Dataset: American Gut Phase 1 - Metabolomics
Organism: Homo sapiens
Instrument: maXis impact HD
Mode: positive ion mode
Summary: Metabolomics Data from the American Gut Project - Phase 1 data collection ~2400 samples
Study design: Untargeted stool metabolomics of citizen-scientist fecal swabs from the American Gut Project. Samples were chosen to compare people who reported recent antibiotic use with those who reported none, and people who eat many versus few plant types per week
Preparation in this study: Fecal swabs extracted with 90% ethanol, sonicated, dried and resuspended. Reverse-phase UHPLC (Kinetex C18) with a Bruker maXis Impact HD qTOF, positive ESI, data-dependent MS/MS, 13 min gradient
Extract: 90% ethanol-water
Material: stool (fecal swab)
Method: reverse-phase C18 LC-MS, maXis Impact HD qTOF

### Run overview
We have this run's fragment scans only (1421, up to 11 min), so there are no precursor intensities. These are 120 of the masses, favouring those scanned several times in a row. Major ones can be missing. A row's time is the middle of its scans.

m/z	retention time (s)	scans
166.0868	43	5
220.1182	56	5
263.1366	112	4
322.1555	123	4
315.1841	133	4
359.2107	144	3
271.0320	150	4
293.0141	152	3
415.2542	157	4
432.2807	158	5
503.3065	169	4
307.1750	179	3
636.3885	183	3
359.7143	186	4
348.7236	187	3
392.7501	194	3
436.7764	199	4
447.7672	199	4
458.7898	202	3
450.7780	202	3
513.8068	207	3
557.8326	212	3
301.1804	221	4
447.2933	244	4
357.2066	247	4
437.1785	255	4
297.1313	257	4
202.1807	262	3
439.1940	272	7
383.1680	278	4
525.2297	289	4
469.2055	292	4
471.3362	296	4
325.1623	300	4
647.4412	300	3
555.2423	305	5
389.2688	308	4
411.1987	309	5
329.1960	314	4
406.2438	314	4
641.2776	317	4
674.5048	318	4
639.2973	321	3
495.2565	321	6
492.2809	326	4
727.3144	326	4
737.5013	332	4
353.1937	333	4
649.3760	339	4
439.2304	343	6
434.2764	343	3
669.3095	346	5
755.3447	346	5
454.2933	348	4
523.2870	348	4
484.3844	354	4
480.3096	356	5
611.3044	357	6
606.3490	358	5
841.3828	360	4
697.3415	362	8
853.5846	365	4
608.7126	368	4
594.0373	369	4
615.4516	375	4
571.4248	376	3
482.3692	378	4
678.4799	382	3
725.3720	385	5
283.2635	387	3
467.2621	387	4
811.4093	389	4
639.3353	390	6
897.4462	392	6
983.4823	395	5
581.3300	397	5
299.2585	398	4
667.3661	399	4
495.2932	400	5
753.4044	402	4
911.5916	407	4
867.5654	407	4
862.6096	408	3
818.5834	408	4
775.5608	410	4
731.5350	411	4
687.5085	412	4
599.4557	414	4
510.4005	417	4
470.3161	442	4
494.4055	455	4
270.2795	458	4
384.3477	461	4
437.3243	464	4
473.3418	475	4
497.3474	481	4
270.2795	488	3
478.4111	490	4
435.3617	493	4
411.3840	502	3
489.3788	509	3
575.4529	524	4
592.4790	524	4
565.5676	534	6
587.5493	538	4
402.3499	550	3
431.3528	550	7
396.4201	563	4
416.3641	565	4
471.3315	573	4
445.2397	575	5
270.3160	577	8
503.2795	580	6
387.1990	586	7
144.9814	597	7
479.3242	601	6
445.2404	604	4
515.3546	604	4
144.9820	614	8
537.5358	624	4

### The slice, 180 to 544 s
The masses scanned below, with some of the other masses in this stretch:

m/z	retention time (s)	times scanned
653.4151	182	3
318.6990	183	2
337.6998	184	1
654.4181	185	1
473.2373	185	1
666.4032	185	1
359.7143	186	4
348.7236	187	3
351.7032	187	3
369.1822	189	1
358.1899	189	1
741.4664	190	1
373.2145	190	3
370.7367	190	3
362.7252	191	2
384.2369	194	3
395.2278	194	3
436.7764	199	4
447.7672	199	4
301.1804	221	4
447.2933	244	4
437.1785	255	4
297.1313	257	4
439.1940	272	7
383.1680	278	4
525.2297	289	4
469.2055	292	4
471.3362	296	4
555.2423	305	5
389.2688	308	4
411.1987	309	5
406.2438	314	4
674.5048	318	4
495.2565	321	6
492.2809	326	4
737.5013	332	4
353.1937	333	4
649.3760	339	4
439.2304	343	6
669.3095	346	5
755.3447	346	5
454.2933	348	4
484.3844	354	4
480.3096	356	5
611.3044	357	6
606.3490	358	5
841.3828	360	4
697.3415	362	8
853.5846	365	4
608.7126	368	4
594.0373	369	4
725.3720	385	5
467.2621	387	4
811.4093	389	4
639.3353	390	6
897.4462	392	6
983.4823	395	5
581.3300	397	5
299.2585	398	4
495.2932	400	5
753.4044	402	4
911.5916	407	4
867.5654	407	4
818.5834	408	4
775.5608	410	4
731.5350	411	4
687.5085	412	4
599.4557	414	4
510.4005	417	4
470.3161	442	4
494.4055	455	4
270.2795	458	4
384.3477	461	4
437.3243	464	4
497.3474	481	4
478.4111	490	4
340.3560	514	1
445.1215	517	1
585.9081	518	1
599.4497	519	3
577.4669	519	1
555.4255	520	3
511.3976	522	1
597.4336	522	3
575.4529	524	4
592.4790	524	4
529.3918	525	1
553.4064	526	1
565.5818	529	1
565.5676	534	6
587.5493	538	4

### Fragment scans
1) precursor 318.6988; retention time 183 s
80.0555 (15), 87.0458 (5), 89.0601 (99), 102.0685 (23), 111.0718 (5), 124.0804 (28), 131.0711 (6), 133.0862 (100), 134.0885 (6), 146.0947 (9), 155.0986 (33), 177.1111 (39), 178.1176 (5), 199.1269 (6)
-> By mass alone: 89.0601 C4H9O2+. No formula scored well. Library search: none.

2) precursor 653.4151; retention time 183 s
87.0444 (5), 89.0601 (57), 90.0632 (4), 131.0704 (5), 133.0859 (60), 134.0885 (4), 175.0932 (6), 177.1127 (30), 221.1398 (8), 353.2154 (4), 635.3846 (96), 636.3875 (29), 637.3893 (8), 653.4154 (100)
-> By mass alone: 133.0859 C6H13O3+, 131.0704 C6H11O3+, 89.0601 C4H9O2+, 87.0444 C4H7O2+. No formula scored well. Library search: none.

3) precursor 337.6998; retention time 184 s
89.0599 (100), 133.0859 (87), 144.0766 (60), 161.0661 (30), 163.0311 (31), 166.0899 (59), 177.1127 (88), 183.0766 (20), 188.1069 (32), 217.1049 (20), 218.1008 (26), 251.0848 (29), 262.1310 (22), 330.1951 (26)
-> By mass alone: 133.0859 C6H13O3+, 89.0599 C4H9O2+. No formula scored well. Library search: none.

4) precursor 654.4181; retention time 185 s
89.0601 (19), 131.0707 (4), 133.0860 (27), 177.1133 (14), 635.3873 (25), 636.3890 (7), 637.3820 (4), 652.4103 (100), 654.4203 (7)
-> Tentatively HO-PEG14-OH, OCCOCCOCCOCCOCCOCCOCCOCCOCCOCCOCCOCCOCCOCCO (C28H58O15, [M+NH4]+). The selected precursor is its M+2 isotope peak.

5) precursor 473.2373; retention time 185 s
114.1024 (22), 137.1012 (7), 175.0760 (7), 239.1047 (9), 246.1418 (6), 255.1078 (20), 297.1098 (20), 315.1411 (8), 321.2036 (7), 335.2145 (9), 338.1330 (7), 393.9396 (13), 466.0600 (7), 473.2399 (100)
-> No formula scored well. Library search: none.

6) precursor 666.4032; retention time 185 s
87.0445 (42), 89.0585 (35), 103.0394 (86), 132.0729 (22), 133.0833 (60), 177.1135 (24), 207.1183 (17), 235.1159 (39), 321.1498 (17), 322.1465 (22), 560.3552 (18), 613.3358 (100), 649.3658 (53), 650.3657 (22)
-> By mass alone: 103.0394 C4H7O3+, 89.0585 C4H9O2+, 87.0445 C4H7O2+. No formula scored well. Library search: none.

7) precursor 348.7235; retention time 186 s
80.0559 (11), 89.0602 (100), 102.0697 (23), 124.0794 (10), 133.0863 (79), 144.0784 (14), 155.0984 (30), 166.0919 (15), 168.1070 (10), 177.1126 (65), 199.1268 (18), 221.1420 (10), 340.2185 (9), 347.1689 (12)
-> By mass alone: 133.0863 C6H13O3+, 89.0602 C4H9O2+. No formula scored well. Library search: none.

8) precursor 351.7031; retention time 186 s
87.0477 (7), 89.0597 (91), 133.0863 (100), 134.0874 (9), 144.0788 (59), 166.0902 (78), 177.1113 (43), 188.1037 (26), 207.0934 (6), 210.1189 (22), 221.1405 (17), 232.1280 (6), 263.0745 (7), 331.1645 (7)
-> By mass alone: 133.0863 C6H13O3+, 89.0597 C4H9O2+. No formula scored well. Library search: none.

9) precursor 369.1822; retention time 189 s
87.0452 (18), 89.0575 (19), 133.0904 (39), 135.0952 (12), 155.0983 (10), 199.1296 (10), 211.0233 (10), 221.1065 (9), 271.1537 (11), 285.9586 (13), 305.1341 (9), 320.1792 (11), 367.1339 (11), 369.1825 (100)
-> Ion formula probably C21H25N2O4+. This scan alone may not settle the call. Some main peaks are unassigned, so the spectrum may be mixed.

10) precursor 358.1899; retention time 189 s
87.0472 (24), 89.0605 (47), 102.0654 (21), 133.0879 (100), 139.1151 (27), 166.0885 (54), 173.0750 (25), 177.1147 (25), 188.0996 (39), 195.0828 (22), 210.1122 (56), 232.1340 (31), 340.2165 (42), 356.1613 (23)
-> By mass alone: 102.0654 C3H8N3O+, 89.0605 C4H9O2+. No formula scored well. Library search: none.

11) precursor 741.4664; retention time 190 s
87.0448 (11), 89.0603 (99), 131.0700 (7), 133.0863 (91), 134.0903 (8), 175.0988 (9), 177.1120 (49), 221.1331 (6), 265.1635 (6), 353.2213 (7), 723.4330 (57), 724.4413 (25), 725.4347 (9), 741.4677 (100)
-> Losses from the precursor: NH3 to 724.4413. By mass alone: 133.0863 C6H13O3+, 89.0603 C4H9O2+, 87.0448 C4H7O2+. Ranked ion formulas (unconfirmed): C42H65N2O9+, score 0.20. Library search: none.

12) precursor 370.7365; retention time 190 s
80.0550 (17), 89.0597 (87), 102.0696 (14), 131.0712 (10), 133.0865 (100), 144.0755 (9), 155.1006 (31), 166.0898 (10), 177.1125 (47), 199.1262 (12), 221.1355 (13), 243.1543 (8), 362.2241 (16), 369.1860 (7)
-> By mass alone: 144.0755 C5H10N3O2+, 133.0865 C6H13O3+, 89.0597 C4H9O2+. No formula scored well. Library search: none.

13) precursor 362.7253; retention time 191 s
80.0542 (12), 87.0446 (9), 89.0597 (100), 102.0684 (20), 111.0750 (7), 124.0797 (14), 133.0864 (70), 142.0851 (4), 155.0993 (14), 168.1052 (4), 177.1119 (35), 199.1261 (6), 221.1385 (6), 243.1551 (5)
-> By mass alone: 133.0864 C6H13O3+, 89.0597 C4H9O2+, 87.0446 C4H7O2+. No formula scored well. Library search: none.

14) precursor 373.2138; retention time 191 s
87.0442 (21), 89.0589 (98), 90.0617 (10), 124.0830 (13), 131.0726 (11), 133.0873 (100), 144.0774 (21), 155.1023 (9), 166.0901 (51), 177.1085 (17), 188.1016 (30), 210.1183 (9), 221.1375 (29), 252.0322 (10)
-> Probably not a sample metabolite as such: magnesium adduct ion, MgC11H33N4O8+.

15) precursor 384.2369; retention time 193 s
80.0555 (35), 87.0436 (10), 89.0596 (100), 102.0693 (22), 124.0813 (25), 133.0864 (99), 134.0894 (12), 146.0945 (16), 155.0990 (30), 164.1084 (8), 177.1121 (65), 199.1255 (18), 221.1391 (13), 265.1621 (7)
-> Ion formula probably C20H34NO6+. This scan alone may not settle the call.
Annotated peaks: m/z 87.0436 C4H7O2+ | m/z 89.0596 C4H9O2+ | m/z 133.0864 C6H13O3+ | m/z 177.1121 C8H17O4+ | m/z 221.1391 C10H21O5+ (loss of C10H13NO)

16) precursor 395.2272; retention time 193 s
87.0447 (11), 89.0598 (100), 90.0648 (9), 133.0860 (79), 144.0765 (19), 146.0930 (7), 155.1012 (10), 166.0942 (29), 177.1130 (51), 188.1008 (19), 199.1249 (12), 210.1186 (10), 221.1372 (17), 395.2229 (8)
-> Ion formula probably C18H35O9+. Another ion of the same compound would help confirm this.
Annotated peaks: m/z 87.0447 C4H7O2+ | m/z 89.0598 C4H9O2+ | m/z 133.0860 C6H13O3+ | m/z 221.1372 C10H21O5+ (loss of C8H14O4) | m/z 395.2229 C18H35O9+ (precursor)

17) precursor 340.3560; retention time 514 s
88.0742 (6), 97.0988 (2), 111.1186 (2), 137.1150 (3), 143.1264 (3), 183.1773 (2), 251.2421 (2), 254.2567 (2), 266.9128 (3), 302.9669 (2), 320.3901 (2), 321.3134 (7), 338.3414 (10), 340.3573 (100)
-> Ion formula probably C22H46NO+. This scan alone may not settle the call.

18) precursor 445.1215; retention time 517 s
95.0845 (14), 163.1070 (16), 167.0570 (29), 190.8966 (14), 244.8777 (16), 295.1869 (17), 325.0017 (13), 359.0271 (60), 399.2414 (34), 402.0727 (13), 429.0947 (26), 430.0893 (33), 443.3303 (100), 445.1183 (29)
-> Ion formula probably C20H26KN2O5S+. This scan alone may not settle the call. Some main peaks are unassigned, so the spectrum may be mixed.

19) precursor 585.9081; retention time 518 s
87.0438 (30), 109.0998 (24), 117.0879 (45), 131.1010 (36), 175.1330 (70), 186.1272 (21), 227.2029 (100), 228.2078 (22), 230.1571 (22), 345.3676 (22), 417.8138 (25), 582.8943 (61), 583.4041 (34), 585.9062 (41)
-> By mass alone: 87.0438 C4H7O2+. No formula scored well. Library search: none.

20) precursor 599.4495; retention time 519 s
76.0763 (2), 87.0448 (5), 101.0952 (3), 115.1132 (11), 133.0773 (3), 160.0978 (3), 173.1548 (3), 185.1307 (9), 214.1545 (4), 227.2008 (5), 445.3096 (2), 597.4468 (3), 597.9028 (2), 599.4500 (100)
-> Ion formula probably C32H64NaO8+. Another ion of the same compound would help confirm this.

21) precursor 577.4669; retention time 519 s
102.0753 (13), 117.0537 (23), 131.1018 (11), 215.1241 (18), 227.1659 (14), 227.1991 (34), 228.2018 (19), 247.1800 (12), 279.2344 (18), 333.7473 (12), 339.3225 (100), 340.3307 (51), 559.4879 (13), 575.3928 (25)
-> Ion formula probably C32H65O8+. This scan alone may not settle the call.

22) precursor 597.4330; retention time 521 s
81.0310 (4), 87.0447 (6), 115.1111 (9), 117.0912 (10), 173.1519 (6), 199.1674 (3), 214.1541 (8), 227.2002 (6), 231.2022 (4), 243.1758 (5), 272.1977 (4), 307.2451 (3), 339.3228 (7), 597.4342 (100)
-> Ion formula probably C32H62NaO8+. Another ion of the same compound would help confirm this.

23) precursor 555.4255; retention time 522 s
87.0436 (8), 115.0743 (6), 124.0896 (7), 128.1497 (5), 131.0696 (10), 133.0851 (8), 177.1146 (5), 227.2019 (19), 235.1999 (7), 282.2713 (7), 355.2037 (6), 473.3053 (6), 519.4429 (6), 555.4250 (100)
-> Ion formula probably C30H60NaO7+. This scan alone may not settle the call.

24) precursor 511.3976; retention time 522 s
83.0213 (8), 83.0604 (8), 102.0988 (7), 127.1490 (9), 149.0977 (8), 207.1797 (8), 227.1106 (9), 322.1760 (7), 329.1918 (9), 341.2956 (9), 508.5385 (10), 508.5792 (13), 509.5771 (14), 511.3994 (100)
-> Ion formula probably C28H56NaO6+. This scan alone may not settle the call.

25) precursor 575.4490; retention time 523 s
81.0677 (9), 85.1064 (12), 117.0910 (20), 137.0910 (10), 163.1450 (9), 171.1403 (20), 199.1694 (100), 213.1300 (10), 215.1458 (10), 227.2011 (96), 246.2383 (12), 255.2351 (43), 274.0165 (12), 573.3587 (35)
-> Ion formula probably C32H63O8+. This scan alone may not settle the call.
Annotated peaks: m/z 117.0910 C6H13O2+ | m/z 199.1694 C12H23O2+ | m/z 227.2011 C14H27O2+

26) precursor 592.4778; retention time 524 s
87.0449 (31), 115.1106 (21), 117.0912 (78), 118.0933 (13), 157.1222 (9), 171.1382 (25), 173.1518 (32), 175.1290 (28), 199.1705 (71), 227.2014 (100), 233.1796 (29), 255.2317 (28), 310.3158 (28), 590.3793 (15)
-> Ion formula probably C32H66NO8+. This scan alone may not settle the call.
Annotated peaks: m/z 87.0449 C4H7O2+ | m/z 115.1106 C7H15O+ | m/z 117.0912 C6H13O2+ | m/z 157.1222 C9H17O2+ | m/z 171.1382 C10H19O2+ | m/z 227.2014 C14H27O2+ | m/z 255.2317 C16H31O2+

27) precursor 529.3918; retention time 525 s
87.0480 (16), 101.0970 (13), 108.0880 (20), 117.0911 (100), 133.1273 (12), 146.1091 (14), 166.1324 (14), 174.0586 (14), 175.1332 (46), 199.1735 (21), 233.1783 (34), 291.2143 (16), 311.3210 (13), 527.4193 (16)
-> Ion formula probably C33H53O5+. This scan alone may not settle the call.

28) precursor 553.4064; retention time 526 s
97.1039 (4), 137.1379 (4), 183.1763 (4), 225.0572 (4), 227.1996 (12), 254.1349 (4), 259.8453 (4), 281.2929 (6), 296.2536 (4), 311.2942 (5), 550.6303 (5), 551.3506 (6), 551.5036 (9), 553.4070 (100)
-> Ion formula probably C30H58NaO7+. This scan alone may not settle the call.

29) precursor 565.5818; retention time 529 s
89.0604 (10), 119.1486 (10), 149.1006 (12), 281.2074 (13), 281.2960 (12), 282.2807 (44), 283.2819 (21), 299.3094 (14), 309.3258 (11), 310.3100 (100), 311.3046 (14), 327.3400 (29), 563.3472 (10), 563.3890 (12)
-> By mass alone: 89.0604 C4H9O2+. No formula scored well. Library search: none.

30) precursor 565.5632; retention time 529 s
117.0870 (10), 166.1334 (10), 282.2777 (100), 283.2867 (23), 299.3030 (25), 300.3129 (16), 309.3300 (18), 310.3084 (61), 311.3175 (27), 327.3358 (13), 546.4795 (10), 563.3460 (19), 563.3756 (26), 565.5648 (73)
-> Ion formula probably C36H73N2O2+. This scan alone may not settle the call.
Annotated peaks: m/z 282.2777 C18H36NO+ | m/z 310.3084 C20H40NO+ | m/z 327.3358 C20H43N2O+ | m/z 565.5648 C36H73N2O2+ (precursor)
Ranked candidates for C36H72N2O2 [M+H]+: N-[2-(hexadecanoylamino)ethyl]octadecanamide, CCCCCCCCCCCCCCCCCC(=O)NCCNC(=O)CCCCCCCCCCCCCCC (0.15) | N-[4-(hexadecanoylamino)butyl]hexadecanamide, CCCCCCCCCCCCCCCC(=O)NCCCCNC(=O)CCCCCCCCCCCCCCC (0.13) | not listed (0.72)

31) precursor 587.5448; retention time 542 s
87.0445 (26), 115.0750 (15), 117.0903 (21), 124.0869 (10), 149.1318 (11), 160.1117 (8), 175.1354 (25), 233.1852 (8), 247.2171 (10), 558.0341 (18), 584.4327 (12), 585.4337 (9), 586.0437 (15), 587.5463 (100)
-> Ion formula probably C36H72N2NaO2+. Another ion of the same compound would help confirm this.

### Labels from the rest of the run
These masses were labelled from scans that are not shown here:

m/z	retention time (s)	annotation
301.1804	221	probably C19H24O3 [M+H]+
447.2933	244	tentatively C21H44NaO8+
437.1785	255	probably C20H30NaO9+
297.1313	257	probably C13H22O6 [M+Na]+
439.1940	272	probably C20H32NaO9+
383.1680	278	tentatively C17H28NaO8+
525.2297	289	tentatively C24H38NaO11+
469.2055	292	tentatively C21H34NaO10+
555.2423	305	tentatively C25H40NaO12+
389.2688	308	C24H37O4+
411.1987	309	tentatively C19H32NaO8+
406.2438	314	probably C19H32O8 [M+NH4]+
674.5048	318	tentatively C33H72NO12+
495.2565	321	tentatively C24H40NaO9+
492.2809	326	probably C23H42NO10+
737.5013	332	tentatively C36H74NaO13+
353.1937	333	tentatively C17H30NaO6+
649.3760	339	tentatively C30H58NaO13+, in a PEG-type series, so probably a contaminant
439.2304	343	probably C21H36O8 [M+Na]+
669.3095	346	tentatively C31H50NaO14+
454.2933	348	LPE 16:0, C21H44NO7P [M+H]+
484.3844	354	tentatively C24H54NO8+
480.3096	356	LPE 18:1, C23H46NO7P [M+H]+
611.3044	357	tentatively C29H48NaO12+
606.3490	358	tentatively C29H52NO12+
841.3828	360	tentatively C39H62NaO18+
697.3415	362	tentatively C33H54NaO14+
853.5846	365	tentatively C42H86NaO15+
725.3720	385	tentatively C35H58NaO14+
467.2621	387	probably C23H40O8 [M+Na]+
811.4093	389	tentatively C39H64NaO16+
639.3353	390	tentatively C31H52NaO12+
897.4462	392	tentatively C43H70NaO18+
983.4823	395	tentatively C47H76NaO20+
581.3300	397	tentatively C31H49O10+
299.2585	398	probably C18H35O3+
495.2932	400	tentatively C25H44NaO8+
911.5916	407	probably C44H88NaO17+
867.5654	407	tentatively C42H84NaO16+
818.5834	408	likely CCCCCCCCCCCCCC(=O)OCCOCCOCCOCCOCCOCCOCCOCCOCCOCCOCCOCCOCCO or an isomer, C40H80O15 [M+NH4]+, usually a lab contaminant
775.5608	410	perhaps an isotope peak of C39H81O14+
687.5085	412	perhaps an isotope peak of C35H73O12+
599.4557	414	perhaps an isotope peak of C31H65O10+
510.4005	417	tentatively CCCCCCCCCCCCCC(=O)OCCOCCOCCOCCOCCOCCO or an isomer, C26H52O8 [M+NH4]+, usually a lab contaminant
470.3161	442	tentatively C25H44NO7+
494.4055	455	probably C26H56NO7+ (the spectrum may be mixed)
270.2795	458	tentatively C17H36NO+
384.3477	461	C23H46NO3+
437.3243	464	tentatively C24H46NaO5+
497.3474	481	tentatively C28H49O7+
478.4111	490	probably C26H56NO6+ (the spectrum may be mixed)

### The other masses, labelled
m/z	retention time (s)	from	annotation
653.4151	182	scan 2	unassigned
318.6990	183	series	probably an ethoxylated polymer, in a series 44.026 Da apart in neutral mass
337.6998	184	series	probably an ethoxylated polymer, in a series 44.026 Da apart in neutral mass
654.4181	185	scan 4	perhaps an isotope peak of C28H62NO15+
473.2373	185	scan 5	unassigned
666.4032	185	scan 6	unassigned
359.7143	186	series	probably an ethoxylated polymer, in a series 44.026 Da apart in neutral mass
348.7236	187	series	probably an ethoxylated polymer, in a series 44.026 Da apart in neutral mass
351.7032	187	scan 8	unassigned
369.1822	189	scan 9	tentatively C21H25N2O4+ (the spectrum may be mixed)
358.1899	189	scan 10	unassigned
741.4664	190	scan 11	unassigned
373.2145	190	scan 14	probably a magnesium adduct ion
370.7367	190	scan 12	unassigned
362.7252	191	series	probably an ethoxylated polymer, in a series 44.026 Da apart in neutral mass
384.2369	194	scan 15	tentatively C20H34NO6+
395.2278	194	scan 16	tentatively C18H35O9+
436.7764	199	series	probably an ethoxylated polymer, in a series 44.026 Da apart in neutral mass
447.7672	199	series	probably an ethoxylated polymer, in a series 44.026 Da apart in neutral mass
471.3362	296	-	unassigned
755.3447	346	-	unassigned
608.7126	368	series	probably an ethoxylated polymer, in a series 44.026 Da apart in neutral mass
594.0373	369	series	probably an ethoxylated polymer, in a series 44.026 Da apart in neutral mass
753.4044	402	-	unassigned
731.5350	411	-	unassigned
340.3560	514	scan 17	tentatively C22H46NO+
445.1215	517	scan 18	tentatively C20H26KN2O5S+ (the spectrum may be mixed)
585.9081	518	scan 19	unassigned
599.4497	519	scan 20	tentatively C32H64NaO8+
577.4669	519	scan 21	tentatively C32H65O8+
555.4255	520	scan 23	tentatively C30H60NaO7+
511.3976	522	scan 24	tentatively C28H56NaO6+
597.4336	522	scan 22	tentatively C32H62NaO8+
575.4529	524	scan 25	tentatively C32H63O8+
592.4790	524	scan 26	tentatively C32H66NO8+
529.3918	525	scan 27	tentatively C33H53O5+
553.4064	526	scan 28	tentatively C30H58NaO7+
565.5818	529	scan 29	unassigned
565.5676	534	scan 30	tentatively C36H73N2O2+
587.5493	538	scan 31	tentatively C36H72N2NaO2+